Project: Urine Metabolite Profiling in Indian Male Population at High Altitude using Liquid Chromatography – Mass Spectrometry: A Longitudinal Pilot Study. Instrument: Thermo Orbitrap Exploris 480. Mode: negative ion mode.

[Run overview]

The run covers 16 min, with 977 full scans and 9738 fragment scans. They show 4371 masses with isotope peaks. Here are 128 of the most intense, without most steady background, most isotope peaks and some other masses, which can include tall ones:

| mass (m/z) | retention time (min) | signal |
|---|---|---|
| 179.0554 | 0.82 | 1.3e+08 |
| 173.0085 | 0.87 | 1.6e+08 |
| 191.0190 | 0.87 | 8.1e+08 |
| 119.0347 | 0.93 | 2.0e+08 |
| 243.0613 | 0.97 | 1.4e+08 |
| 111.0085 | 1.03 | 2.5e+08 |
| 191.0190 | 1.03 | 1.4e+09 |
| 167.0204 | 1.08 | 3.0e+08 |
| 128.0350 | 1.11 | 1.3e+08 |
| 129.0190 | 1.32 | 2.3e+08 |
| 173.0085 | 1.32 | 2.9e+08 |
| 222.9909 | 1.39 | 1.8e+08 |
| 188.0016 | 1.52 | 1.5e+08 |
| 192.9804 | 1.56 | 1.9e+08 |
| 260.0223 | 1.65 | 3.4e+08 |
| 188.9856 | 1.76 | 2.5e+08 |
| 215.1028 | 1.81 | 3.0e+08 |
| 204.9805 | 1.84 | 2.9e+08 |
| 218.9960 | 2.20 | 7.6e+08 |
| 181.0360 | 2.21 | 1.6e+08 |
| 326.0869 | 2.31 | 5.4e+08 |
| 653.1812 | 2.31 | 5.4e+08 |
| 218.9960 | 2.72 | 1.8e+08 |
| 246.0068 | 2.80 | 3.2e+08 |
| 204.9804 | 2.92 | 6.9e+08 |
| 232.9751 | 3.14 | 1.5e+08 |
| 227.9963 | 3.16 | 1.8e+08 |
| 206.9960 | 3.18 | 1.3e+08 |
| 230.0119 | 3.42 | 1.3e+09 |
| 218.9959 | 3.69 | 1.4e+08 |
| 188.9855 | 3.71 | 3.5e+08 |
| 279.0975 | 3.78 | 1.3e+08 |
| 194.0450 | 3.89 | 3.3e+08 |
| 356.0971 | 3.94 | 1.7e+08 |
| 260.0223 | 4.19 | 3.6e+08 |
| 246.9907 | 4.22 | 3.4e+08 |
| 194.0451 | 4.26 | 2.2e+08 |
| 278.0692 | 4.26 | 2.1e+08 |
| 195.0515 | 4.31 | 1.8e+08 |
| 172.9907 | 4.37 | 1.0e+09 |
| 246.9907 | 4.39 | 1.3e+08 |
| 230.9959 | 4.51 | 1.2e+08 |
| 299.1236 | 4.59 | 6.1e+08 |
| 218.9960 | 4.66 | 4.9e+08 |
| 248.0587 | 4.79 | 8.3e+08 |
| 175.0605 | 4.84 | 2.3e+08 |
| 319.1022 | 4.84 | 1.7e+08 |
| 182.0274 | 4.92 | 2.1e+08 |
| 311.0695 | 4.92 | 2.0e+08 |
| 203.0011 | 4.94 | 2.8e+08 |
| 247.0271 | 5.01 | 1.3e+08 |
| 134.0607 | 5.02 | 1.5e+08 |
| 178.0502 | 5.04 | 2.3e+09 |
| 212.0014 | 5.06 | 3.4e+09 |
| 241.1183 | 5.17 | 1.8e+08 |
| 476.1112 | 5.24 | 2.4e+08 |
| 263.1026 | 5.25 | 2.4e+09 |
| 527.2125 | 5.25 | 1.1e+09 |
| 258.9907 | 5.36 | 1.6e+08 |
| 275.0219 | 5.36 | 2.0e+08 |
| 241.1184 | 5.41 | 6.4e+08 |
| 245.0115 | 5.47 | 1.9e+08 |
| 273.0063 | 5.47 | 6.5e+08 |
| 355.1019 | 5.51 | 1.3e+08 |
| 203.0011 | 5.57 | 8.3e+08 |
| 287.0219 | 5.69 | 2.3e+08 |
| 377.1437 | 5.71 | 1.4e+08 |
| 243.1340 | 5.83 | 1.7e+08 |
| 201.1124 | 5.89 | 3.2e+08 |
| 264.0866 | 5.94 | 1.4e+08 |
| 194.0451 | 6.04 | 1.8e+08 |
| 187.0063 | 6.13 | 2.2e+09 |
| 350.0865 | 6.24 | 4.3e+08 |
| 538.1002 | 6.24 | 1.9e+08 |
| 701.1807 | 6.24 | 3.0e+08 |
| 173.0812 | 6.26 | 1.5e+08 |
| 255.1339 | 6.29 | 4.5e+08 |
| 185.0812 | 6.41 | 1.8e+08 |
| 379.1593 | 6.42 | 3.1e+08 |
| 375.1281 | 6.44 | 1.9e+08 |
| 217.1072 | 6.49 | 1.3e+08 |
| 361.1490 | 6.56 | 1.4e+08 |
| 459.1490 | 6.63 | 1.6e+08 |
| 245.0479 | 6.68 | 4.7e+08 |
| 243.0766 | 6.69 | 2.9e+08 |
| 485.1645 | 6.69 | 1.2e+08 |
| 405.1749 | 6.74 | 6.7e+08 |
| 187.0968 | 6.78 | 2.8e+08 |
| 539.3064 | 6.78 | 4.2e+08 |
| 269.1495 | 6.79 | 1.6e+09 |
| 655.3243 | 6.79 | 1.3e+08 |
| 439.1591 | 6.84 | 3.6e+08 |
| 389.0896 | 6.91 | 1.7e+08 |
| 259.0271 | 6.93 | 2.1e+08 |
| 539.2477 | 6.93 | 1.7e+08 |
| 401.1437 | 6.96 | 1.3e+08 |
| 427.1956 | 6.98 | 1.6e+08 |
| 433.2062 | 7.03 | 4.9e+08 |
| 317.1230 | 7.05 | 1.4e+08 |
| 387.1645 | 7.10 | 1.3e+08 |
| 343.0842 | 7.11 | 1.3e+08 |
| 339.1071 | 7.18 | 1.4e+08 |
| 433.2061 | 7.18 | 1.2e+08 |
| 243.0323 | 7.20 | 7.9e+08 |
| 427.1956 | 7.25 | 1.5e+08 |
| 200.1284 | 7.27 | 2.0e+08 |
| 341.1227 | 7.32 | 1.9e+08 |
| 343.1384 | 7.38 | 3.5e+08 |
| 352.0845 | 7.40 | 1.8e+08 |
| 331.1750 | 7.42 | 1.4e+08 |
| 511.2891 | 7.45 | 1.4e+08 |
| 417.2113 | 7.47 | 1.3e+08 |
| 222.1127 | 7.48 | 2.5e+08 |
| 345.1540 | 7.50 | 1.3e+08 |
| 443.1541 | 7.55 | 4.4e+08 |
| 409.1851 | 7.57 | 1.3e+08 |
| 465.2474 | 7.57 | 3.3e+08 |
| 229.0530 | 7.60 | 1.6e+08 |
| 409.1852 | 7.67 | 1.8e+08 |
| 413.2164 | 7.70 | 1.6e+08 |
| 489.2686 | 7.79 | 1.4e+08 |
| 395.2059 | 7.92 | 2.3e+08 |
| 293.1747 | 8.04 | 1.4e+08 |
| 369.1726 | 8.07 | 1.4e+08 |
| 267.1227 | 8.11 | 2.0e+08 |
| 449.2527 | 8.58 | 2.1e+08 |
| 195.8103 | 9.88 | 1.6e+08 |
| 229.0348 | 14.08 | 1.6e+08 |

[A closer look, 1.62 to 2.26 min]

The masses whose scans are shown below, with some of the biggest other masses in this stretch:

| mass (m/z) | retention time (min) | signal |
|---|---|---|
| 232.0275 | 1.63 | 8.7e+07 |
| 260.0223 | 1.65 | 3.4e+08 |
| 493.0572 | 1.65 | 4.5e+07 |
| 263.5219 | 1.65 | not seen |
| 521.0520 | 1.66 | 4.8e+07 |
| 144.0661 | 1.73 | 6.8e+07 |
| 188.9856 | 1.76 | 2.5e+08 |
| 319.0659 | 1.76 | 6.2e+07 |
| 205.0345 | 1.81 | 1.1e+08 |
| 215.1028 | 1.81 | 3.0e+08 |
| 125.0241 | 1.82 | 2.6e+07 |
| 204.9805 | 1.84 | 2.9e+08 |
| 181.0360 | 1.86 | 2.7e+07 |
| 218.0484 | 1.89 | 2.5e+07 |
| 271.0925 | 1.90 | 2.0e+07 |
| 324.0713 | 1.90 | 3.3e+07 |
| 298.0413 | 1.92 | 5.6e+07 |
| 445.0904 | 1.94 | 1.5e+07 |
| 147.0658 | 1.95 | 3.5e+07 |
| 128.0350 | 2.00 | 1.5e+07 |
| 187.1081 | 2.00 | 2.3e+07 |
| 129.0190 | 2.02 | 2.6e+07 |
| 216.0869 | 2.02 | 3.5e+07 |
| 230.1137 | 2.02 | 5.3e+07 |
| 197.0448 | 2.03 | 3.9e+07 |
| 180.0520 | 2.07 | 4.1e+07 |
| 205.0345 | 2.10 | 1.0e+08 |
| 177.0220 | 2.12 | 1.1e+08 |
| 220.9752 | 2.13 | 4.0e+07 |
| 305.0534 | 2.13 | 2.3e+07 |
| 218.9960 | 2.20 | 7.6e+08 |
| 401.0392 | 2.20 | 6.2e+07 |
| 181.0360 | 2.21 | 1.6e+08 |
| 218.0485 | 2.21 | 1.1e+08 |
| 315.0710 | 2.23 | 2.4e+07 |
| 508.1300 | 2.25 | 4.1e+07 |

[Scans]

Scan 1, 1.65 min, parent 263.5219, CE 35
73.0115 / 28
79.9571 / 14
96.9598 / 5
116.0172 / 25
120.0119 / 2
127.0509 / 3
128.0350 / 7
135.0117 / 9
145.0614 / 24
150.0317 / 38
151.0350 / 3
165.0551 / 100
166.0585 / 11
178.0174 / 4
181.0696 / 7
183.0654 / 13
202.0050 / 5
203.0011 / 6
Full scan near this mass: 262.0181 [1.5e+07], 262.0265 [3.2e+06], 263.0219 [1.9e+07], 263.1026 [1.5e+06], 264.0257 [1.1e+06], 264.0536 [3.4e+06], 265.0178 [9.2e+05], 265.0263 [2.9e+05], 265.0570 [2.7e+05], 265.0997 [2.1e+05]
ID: Unknown.

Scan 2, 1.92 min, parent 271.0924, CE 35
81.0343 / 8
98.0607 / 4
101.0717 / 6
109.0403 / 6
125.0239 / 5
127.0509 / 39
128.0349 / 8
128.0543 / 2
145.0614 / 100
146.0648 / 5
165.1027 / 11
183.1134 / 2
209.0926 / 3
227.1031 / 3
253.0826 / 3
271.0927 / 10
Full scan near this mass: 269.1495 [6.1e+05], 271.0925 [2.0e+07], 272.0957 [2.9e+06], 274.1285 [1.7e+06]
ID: Likely formula C11H16N2O6 ([M-H]-, ion C11H15N2O6-). (p = 0.99). Class: Carboxylic acids and derivatives.
Assigned peaks: m/z 81.0343 C5H5O- | m/z 98.0607 C5H8NO- | m/z 101.0717 C4H9N2O- | m/z 109.0403 C5H5N2O- | m/z 125.0239 C6H5O3- | m/z 127.0509 C5H7N2O2- | m/z 128.0349 C5H6NO3- | m/z 145.0614 C5H9N2O3- | m/z 165.1027 C9H13N2O- | m/z 271.0927 C11H15N2O6- (precursor)

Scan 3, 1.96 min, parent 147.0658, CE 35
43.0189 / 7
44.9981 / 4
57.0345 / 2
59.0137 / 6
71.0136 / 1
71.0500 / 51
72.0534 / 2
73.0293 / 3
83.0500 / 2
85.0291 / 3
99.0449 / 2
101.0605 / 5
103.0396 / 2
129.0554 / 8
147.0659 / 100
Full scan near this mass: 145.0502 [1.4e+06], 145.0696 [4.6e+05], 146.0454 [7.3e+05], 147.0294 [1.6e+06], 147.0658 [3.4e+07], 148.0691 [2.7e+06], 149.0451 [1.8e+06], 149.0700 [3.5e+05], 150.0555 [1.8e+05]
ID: Level 3: related to the [M-H]- ion of 2,4-dihydroxybutanoic acid, O=C(O)C(O)CCO, with +C2H4 (+28.0313 Da). 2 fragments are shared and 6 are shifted. Formula C6H12O4, [M-H]-. Treat the relationship as a lead only.
Assigned peaks: m/z 43.0189 C2H3O- | m/z 44.9981 CHO2- | m/z 71.0136 C3H3O2- | m/z 71.0500 C4H7O- | m/z 73.0293 C3H5O2- | m/z 83.0500 C5H7O- | m/z 99.0449 C5H7O2- | m/z 101.0605 C5H9O2- | m/z 129.0554 C6H9O3- | m/z 147.0659 C6H11O4- (precursor)

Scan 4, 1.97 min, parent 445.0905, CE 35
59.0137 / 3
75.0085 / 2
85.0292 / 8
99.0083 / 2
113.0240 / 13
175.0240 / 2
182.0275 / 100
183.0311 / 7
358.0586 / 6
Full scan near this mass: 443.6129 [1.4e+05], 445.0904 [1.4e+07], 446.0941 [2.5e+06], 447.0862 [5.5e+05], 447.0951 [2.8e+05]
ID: Likely formula C17H22N2O10S ([M-H]-, ion C17H21N2O10S-). (p = 0.98). Class: Carboxylic acids and derivatives.
Assigned peaks: m/z 85.0292 C4H5O2- | m/z 113.0240 C5H5O3- | m/z 182.0275 C8H8NO2S- | m/z 358.0586 C14H16NO8S-

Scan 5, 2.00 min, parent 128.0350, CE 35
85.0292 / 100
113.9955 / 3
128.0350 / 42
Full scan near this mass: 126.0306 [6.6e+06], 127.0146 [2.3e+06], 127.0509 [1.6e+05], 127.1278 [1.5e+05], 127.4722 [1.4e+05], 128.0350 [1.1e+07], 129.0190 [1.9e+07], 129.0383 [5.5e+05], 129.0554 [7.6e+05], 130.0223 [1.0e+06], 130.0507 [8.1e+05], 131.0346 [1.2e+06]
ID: Tentatively Pyroglutamic acid, O=C1CCC(C(=O)O)N1 (C5H7NO3, [M-H]-). (p = 0.57).
Possible structures for C5H7NO3 [M-H]- (probability): Pyroglutamic acid, O=C1CCC(C(=O)O)N1 (0.57) | dimethadione, CC1(C)OC(=O)N=C1O (0.03) | other (0.40)
Assigned peaks: m/z 85.0292 C4H5O2- | m/z 128.0350 C5H6NO3- (precursor)

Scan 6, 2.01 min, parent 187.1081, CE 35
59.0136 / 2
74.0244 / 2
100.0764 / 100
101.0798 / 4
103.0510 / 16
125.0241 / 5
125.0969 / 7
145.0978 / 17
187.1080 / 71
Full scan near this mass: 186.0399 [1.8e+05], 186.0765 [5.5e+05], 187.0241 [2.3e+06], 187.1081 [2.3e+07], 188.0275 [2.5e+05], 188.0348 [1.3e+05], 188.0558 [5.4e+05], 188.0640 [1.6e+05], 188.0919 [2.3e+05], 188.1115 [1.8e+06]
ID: Composition C8H15N2O3-; not identified further. (p = 1.00). Class: Carboxylic acids and derivatives.
Assigned peaks: m/z 100.0764 C5H10NO- | m/z 103.0510 C3H7N2O2- | m/z 145.0978 C6H13N2O2- | m/z 187.1080 C8H15N2O3- (precursor)

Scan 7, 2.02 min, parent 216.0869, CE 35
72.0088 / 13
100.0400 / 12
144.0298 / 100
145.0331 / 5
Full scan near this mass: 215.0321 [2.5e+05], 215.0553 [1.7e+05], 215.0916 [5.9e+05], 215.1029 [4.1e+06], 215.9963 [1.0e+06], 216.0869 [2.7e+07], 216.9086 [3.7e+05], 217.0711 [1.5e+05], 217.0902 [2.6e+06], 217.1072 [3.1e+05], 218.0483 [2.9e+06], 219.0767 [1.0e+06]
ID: Likely formula C9H15NO5 ([M-H]-, ion C9H14NO5-). (p = 0.99).
Assigned peaks: m/z 72.0088 C2H2NO2- | m/z 100.0400 C4H6NO2- | m/z 144.0298 C5H6NO4-

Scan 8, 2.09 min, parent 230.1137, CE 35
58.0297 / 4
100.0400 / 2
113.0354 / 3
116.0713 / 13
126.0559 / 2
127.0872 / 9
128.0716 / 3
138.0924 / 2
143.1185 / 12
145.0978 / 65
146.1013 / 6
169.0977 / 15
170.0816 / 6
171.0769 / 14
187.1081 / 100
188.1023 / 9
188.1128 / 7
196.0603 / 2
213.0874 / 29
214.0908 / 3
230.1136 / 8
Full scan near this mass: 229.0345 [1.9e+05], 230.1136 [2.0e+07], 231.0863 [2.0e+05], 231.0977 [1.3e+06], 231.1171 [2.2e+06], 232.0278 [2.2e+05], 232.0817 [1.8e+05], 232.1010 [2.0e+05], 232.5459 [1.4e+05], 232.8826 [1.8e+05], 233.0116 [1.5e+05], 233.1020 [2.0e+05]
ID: [M-H]- of C9H17N3O4, probably N-acetylhomocitrulline, CC(=O)NC(CCCCNC(N)=O)C(=O)O. (p = 0.74). Class: Carboxylic acids and derivatives.
Possible structures for C9H17N3O4 [M-H]- (probability): N-acetylhomocitrulline, CC(=O)NC(CCCCNC(N)=O)C(=O)O (0.74) | other (0.26)
Assigned peaks: m/z 116.0713 C5H10NO2- | m/z 127.0872 C6H11N2O- | m/z 143.1185 C7H15N2O- | m/z 145.0978 C6H13N2O2- | m/z 169.0977 C8H13N2O2- | m/z 170.0816 C8H12NO3- (*CCCCC(NC(C)=O)C(=O)O) | m/z 171.0769 C7H11N2O3- (*C(CCCCNC(N)=O)C(=O)O) | m/z 187.1081 C8H15N2O3- | m/z 213.0874 C9H13N2O4- | m/z 230.1136 C9H16N3O4- (precursor)

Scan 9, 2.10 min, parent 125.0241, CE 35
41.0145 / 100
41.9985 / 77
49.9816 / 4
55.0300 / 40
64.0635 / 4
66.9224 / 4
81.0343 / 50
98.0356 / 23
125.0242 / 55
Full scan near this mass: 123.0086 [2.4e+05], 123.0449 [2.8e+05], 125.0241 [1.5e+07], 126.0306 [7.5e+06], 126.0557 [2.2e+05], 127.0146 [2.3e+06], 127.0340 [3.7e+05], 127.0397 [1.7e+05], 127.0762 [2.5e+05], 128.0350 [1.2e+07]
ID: Composition C6H5O3-; not identified further. Possibly formed in the source. Some main peaks are unassigned, so the spectrum may be mixed.

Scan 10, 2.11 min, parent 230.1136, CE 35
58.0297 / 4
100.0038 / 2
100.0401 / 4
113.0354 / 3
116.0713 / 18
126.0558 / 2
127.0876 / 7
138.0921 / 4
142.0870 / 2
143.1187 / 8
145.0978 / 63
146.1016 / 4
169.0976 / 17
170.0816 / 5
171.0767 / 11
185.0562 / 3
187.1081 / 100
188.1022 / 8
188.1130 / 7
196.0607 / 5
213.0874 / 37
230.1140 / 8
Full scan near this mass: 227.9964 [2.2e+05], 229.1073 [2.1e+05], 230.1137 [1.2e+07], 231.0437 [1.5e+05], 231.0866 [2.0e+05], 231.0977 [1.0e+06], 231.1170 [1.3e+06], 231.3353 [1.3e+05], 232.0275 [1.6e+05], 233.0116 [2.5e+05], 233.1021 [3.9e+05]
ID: [M-H]- of C9H17N3O4, probably N-acetylhomocitrulline, CC(=O)NC(CCCCNC(N)=O)C(=O)O. (p = 0.74). Class: Carboxylic acids and derivatives.
Possible structures for C9H17N3O4 [M-H]- (probability): N-acetylhomocitrulline, CC(=O)NC(CCCCNC(N)=O)C(=O)O (0.74) | other (0.26)
Assigned peaks: m/z 58.0297 C2H4NO- | m/z 100.0401 C4H6NO2- | m/z 116.0713 C5H10NO2- | m/z 127.0876 C6H11N2O- | m/z 143.1187 C7H15N2O- | m/z 145.0978 C6H13N2O2- | m/z 169.0976 C8H13N2O2- | m/z 170.0816 C8H12NO3- (*CCCCC(NC(C)=O)C(=O)O) | m/z 171.0767 C7H11N2O3- (*C(CCCCNC(N)=O)C(=O)O) | m/z 187.1081 C8H15N2O3- | m/z 213.0874 C9H13N2O4- | m/z 230.1140 C9H16N3O4- (precursor)

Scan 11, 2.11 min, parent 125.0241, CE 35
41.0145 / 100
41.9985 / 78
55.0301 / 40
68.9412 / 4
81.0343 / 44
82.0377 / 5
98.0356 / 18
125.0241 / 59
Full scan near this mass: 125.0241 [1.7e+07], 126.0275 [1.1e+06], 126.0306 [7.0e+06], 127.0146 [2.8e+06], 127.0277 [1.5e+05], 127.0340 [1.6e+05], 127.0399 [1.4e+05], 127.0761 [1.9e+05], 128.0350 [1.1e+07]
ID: Composition C6H5O3-; not identified further. Possibly formed in the source. Some main peaks are unassigned, so the spectrum may be mixed.

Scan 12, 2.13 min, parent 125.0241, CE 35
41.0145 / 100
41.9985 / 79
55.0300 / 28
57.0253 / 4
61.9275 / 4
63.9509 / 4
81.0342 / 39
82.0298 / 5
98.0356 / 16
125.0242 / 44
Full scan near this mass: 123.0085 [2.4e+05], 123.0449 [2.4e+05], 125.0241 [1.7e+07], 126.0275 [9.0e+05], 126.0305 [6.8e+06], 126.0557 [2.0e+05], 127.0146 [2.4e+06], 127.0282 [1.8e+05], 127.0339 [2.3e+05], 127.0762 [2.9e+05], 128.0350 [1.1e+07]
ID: Composition C6H5O3-; not identified further. Possibly formed in the source. Some main peaks are unassigned, so the spectrum may be mixed.

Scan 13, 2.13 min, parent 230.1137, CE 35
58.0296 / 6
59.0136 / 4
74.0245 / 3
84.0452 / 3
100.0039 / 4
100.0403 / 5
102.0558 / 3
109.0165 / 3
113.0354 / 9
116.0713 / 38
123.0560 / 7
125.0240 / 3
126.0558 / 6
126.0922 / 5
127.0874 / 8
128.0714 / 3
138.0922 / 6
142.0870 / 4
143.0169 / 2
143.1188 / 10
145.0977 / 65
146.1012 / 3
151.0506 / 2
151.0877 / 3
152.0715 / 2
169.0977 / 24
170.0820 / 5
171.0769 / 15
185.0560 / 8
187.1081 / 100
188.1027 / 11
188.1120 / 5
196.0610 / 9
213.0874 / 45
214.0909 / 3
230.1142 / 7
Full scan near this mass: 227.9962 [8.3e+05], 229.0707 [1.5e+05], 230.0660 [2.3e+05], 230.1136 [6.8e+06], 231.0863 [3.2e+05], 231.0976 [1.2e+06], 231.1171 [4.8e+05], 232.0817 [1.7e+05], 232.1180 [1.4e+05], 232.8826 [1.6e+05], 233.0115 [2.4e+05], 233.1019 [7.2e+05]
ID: [M-H]- of C9H17N3O4, probably N-acetylhomocitrulline, CC(=O)NC(CCCCNC(N)=O)C(=O)O. (p = 0.72). Class: Carboxylic acids and derivatives.
Possible structures for C9H17N3O4 [M-H]- (probability): N-acetylhomocitrulline, CC(=O)NC(CCCCNC(N)=O)C(=O)O (0.72) | other (0.28)
Assigned peaks: m/z 58.0296 C2H4NO- | m/z 100.0403 C4H6NO2- | m/z 113.0354 C4H5N2O2- | m/z 116.0713 C5H10NO2- | m/z 123.0560 C6H7N2O- | m/z 126.0558 C6H8NO2- | m/z 126.0922 C7H12NO- | m/z 127.0874 C6H11N2O- | m/z 138.0922 C8H12NO- | m/z 142.0870 C7H12NO2- | m/z 143.1188 C7H15N2O- | m/z 145.0977 C6H13N2O2- | m/z 169.0977 C8H13N2O2- | m/z 170.0820 C8H12NO3- (*CCCCC(NC(C)=O)C(=O)O) | m/z 171.0769 C7H11N2O3- (*C(CCCCNC(N)=O)C(=O)O) | m/z 185.0560 C7H9N2O4- | m/z 187.1081 C8H15N2O3- | m/z 188.1027 C7H14N3O3- | m/z 213.0874 C9H13N2O4- | m/z 230.1142 C9H16N3O4- (precursor)

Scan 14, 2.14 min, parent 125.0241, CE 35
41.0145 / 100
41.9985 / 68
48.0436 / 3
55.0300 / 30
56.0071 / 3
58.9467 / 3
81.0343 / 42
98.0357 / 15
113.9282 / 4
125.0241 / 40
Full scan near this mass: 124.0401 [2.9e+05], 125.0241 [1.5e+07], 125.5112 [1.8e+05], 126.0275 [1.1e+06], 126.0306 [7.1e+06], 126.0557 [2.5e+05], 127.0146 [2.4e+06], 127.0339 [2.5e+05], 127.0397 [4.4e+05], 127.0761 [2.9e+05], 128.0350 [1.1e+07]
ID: Composition C6H5O3-; not identified further. Possibly formed in the source. Some main peaks are unassigned, so the spectrum may be mixed.

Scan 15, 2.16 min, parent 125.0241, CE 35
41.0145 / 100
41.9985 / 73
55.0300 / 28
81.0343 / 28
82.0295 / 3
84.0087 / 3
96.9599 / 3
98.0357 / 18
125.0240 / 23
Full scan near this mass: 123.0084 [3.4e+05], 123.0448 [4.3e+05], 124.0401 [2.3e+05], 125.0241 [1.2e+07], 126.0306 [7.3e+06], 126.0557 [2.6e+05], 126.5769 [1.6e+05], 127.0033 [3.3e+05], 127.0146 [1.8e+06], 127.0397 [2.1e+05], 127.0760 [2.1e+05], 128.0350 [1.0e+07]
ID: Composition C6H5O3-; not identified further. Possibly formed in the source. Some main peaks are unassigned, so the spectrum may be mixed.

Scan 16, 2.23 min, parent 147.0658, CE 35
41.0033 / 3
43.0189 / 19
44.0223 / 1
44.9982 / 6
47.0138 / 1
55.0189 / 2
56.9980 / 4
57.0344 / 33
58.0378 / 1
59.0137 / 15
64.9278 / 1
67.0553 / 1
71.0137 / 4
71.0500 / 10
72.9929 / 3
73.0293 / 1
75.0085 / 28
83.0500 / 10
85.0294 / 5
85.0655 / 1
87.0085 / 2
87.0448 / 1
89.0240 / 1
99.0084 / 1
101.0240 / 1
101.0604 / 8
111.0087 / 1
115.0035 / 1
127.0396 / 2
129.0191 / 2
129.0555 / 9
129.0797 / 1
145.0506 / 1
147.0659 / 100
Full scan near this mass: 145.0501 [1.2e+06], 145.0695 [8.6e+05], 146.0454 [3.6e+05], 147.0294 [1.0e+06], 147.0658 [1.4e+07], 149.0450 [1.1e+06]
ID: Composition C6H11O4-; not identified further. (p = 1.00).
Assigned peaks: m/z 41.0033 C2HO- | m/z 43.0189 C2H3O- | m/z 44.9982 CHO2- | m/z 55.0189 C3H3O- | m/z 56.9980 C2HO2- | m/z 57.0344 C3H5O- | m/z 59.0137 C2H3O2- | m/z 71.0137 C3H3O2- | m/z 71.0500 C4H7O- | m/z 72.9929 C2HO3- | m/z 75.0085 C2H3O3- | m/z 83.0500 C5H7O- | m/z 85.0294 C4H5O2- | m/z 87.0085 C3H3O3- | m/z 101.0604 C5H9O2- | m/z 129.0555 C6H9O3- | m/z 147.0659 C6H11O4- (precursor)

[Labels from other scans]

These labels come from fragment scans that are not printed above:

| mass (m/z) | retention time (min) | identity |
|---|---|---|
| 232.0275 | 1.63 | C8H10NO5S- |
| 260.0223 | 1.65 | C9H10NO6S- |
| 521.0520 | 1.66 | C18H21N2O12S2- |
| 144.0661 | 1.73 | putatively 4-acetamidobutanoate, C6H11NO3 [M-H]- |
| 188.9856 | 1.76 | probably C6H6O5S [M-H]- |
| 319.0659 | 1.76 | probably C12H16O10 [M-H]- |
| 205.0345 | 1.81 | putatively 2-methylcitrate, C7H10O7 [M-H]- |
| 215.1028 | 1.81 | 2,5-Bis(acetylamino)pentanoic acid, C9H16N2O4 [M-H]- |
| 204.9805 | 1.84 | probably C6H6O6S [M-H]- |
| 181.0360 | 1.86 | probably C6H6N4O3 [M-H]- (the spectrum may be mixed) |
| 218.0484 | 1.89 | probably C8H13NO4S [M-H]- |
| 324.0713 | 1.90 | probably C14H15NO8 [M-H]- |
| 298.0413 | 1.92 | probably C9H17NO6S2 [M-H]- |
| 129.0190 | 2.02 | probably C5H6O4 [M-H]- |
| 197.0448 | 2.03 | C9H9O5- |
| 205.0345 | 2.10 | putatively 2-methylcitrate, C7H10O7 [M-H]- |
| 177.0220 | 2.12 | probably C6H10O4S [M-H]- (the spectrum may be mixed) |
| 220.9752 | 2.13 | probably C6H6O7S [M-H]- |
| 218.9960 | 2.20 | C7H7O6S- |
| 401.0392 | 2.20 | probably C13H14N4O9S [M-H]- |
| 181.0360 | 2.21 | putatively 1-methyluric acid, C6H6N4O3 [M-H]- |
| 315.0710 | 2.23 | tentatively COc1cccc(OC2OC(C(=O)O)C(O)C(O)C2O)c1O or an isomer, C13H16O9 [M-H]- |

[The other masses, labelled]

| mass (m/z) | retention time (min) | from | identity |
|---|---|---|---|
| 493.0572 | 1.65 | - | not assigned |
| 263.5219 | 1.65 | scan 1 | not assigned |
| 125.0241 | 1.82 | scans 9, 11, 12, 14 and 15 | probably C6H5O3- (the spectrum may be mixed) |
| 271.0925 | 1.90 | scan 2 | probably C11H16N2O6 [M-H]- |
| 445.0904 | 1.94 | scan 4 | probably C17H22N2O10S [M-H]- |
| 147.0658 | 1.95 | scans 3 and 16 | probably C6H12O4 [M-H]- |
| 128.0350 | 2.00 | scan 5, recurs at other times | tentatively Pyroglutamic acid, C5H7NO3 [M-H]- (perhaps background, or a peak's tail) |
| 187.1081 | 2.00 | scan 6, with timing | C8H15N2O3-, probably an in-source fragment of the molecule that gives 230.1137 (likely N-acetylhomocitrulline) |
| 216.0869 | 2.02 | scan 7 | probably C9H15NO5 [M-H]- |
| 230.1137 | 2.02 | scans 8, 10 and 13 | likely N-acetylhomocitrulline, C9H17N3O4 [M-H]- |
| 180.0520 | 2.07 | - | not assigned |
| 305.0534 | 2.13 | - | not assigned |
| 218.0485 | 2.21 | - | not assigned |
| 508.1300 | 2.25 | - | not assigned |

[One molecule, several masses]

- At 2.02 min, 2 masses probably come from one molecule, likely N-acetylhomocitrulline (C9H17N3O4): 230.1137 [M-H]- and 187.1081 fragment.